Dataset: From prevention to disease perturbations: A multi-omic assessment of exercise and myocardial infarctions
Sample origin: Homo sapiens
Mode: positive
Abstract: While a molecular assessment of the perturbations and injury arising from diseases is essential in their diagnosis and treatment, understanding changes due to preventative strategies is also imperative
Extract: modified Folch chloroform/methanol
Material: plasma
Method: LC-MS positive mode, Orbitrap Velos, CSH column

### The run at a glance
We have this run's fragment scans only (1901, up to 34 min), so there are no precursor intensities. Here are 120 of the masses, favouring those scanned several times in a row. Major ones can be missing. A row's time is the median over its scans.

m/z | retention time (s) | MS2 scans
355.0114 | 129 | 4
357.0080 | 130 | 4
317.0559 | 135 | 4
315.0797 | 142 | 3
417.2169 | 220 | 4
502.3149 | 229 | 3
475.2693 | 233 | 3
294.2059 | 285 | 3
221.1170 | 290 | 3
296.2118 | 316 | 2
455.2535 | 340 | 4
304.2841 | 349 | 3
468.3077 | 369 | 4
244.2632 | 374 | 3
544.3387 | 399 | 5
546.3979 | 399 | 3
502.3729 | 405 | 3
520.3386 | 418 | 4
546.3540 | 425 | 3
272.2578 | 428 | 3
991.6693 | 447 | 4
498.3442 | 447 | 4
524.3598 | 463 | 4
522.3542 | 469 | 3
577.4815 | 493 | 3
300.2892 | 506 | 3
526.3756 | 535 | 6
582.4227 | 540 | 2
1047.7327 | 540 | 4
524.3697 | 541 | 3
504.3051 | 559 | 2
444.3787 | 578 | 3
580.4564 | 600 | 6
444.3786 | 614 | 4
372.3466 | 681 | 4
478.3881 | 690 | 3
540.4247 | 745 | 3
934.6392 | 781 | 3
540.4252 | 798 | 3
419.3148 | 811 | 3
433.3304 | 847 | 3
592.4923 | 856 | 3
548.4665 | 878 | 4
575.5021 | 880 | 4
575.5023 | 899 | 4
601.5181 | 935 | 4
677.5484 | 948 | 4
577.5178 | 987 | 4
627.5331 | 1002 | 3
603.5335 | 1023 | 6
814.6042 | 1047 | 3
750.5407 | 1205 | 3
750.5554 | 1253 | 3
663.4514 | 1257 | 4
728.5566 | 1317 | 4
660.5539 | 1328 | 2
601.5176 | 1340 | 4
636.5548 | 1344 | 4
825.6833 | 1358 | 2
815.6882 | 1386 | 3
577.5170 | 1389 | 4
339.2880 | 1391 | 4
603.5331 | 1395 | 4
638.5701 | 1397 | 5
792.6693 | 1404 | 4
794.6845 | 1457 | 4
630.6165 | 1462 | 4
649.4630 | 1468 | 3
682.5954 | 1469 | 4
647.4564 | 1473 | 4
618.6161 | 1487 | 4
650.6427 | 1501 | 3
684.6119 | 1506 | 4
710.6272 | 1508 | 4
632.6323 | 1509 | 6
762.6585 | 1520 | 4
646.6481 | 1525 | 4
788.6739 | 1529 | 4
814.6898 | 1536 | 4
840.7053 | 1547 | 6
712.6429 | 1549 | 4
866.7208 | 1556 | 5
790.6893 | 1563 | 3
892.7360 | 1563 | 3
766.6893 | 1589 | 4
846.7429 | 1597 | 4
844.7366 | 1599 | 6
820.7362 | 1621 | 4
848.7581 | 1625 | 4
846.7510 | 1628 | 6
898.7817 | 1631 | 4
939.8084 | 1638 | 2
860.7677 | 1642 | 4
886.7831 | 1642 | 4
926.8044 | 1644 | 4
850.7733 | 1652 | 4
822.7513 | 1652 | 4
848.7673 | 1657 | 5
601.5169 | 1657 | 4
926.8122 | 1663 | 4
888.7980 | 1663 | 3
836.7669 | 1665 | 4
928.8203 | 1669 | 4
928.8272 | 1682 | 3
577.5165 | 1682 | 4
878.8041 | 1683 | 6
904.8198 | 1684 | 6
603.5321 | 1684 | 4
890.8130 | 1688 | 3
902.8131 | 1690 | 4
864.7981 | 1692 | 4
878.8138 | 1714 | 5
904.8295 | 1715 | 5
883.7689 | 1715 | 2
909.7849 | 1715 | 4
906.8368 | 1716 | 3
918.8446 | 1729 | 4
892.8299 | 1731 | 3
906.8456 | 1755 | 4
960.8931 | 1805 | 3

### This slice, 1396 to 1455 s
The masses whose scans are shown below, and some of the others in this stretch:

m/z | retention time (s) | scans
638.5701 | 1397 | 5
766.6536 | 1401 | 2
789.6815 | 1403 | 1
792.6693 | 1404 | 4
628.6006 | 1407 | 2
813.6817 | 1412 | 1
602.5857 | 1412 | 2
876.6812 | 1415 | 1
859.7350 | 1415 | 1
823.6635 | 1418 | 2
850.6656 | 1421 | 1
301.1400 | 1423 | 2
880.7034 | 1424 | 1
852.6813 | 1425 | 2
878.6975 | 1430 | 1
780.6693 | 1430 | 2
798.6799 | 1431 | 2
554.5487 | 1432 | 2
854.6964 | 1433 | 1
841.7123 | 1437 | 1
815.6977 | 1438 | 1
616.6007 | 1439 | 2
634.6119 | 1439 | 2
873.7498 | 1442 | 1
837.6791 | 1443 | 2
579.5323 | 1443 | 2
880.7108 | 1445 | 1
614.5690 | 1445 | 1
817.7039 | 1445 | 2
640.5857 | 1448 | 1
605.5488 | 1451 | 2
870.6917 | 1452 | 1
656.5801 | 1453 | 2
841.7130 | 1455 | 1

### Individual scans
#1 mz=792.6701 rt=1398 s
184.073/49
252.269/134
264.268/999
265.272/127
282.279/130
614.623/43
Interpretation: Tentatively the lipid HexCer 42:2;O2 (C48H91NO8, [M+H-H2O]+).
Peak formulas, by exact mass: 252.269 C17H34N+ | 264.268 C18H34N+ | 282.279 C18H36NO+ | 614.623 C42H80NO+

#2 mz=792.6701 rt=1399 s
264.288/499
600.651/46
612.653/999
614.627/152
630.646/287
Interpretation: Ion formula C48H90NO7+; adduct and structure open. A better scan would help confirm this.

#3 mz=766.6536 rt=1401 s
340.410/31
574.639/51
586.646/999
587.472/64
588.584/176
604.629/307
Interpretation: Ion formula C46H88NO7+; adduct and structure open. A better scan would help confirm this.

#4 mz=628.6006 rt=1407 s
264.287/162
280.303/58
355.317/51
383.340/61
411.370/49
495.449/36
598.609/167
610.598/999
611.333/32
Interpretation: Ion formula C42H78NO2+; adduct and structure open. A better scan would help confirm this.

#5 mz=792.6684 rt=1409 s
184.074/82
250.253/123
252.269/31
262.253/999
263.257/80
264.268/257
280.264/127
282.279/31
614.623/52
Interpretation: Tentatively the lipid HexCer 42:2;O2 (C48H91NO8, [M+H-H2O]+).
Peak formulas, by exact mass: 250.253 C17H32N+ | 262.253 C18H32N+ | 264.268 C18H34N+ | 280.264 C18H34NO+ | 614.623 C42H80NO+

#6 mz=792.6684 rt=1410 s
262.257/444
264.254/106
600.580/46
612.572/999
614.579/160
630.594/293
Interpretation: Tentatively the lipid HexCer 42:2;O2 (C48H91NO8, [M+H-H2O]+). A better scan would help confirm this.
Peak formulas, by exact mass: 612.572 C41H74NO2+

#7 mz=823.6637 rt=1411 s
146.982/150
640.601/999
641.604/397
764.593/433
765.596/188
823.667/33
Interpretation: C46H93N2NaO6P+; most likely C46H93N2O6P as [M+Na]+. No structure assigned. Class: Sphingolipids.
Peak formulas, by exact mass: 146.982 C2H5NaO4P+ | 764.593 C43H84NNaO6P+ | 823.667 precursor

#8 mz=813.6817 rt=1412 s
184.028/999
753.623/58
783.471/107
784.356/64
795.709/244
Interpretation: C47H94N2O6P+; most likely C47H93N2O6P as [M+H]+. No structure assigned. Class: Sphingolipids. A better scan would help confirm this.
Peak formulas, by exact mass: 184.028 C8H9O3P+•

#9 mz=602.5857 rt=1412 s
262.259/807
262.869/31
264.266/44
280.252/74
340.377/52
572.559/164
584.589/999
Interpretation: Best ion formula, uncertain: C40H76NO2+. Some main peaks are unassigned, so the spectrum may be mixed.

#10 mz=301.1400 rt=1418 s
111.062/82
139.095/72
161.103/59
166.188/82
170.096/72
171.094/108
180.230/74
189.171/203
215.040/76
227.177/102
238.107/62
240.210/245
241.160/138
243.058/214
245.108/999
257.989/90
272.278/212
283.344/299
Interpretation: Best ion formula, uncertain: C16H22NaO4+. A better scan would help confirm this.

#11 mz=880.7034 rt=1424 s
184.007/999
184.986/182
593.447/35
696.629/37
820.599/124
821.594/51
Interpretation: Best ion formula, uncertain: C52H97NO7P+. What was isolated is the M+2 isotope of that ion.

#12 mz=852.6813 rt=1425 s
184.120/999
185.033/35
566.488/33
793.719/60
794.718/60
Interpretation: Best ion formula, uncertain: C50H95NO7P+.

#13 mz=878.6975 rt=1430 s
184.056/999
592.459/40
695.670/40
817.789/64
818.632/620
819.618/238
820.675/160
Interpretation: Best ion formula, uncertain: C52H97NO7P+. A better scan would help confirm this. Some main peaks are unassigned, so the spectrum may be mixed.

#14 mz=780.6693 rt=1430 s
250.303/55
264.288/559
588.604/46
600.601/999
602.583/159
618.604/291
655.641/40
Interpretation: Best ion formula, uncertain: C47H90NO7+.

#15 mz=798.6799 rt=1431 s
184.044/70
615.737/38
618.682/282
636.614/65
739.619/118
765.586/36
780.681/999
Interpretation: Best ion formula, uncertain: C47H92NO8+.

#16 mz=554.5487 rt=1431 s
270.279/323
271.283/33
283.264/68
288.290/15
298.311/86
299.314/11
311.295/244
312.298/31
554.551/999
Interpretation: Best ion formula, uncertain: C35H72NO3+. A better scan would help confirm this.
Peak formulas, by exact mass: 270.279 C17H36NO+ | 283.264 C18H35O2+ | 288.290 C17H38NO2+ | 298.311 C19H40NO+ | 311.295 C20H39O2+ | 554.551 precursor

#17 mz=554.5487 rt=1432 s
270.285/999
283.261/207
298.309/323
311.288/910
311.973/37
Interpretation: Best ion formula, uncertain: C35H72NO3+. A better scan would help confirm this.

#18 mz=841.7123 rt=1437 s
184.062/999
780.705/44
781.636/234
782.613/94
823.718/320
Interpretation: Probably SM 44:2;O2, C49H97N2O6P, as [M+H]+. A better scan would help confirm this.
Peak formulas, by exact mass: 184.062 C11H8N2O+• | 781.636 C46H88NO6P+•

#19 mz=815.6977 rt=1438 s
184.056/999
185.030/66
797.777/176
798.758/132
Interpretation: Ion formula C47H96N2O6P+; adduct and structure open. A better scan would help confirm this. Some main peaks are unassigned, so the spectrum may be mixed.

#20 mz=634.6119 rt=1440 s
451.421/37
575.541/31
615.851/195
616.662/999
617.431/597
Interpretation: Best ion formula, uncertain: C41H80NO3+. A better scan would help confirm this. Some main peaks are unassigned, so the spectrum may be mixed.

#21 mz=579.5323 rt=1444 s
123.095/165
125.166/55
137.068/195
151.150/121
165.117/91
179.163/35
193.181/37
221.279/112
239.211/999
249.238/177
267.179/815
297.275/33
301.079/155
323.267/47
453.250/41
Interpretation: Ion formula C37H71O4+; adduct and structure open. A better scan would help confirm this.

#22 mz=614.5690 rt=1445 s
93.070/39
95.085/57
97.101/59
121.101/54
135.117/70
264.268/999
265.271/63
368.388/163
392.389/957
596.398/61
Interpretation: Best ion formula, uncertain: C37H76NO5+.
Peak formulas, by exact mass: 95.085 C7H11+ | 97.101 C7H13+ | 121.101 C9H13+ | 135.117 C10H15+ | 264.268 C18H34N+ | 368.388 C24H50NO+

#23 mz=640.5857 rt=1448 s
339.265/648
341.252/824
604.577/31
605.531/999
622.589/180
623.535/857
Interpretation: Best ion formula, uncertain: C39H78NO5+. Some main peaks are unassigned, so the spectrum may be mixed.

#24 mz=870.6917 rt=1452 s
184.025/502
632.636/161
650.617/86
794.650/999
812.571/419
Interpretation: Ion formula C50H97NO8P+; adduct and structure open. A better scan would help confirm this.

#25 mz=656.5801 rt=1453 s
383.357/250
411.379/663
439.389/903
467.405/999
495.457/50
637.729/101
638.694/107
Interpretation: Best ion formula, uncertain: C39H78NO6+. Some main peaks are unassigned, so the spectrum may be mixed.

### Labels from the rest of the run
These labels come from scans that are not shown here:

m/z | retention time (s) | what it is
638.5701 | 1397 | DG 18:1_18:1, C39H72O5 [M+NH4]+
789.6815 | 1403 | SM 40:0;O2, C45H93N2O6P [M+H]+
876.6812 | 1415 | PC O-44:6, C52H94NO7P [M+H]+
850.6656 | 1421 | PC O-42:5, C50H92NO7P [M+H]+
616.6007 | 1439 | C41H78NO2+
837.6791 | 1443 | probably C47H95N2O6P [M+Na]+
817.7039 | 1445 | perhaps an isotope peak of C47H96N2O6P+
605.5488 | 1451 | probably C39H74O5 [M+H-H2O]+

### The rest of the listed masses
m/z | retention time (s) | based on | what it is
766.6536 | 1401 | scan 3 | probably C46H88NO7+
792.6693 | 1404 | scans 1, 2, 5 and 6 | tentatively HexCer 42:2;O2, C48H91NO8 [M+H-H2O]+
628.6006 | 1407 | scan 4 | probably C42H78NO2+
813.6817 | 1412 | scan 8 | probably C47H93N2O6P [M+H]+
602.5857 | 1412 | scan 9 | tentatively C40H76NO2+ (the spectrum may be mixed)
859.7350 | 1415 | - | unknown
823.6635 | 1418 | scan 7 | probably C46H93N2O6P [M+Na]+
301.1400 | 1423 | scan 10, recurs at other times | tentatively C16H22NaO4+ (perhaps background, or a peak's tail)
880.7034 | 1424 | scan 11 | perhaps an isotope peak of C52H97NO7P+
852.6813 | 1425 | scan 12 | tentatively C50H95NO7P+
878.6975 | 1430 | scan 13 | tentatively C52H97NO7P+ (the spectrum may be mixed)
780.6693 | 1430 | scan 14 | tentatively C47H90NO7+
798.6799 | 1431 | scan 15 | tentatively C47H92NO8+
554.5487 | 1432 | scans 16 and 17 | tentatively C35H72NO3+
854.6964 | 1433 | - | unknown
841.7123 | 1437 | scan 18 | likely SM 44:2;O2, C49H97N2O6P [M+H]+
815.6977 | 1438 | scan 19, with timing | probably [M+H]+ of the molecule that gives 837.6791 (C47H95N2O6P)
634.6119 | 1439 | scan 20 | tentatively C41H80NO3+ (the spectrum may be mixed)
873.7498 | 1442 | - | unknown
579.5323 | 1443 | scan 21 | probably C37H71O4+
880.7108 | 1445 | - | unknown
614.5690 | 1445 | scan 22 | tentatively C37H76NO5+
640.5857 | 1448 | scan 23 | tentatively C39H78NO5+ (the spectrum may be mixed)
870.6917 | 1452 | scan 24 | probably C50H97NO8P+
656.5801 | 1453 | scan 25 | tentatively C39H78NO6+ (the spectrum may be mixed)
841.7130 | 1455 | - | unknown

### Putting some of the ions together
- At 1443 s, 2 masses probably come from one molecule, C47H95N2O6P: 837.6791 [M+Na]+ and 815.6977 [M+H]+.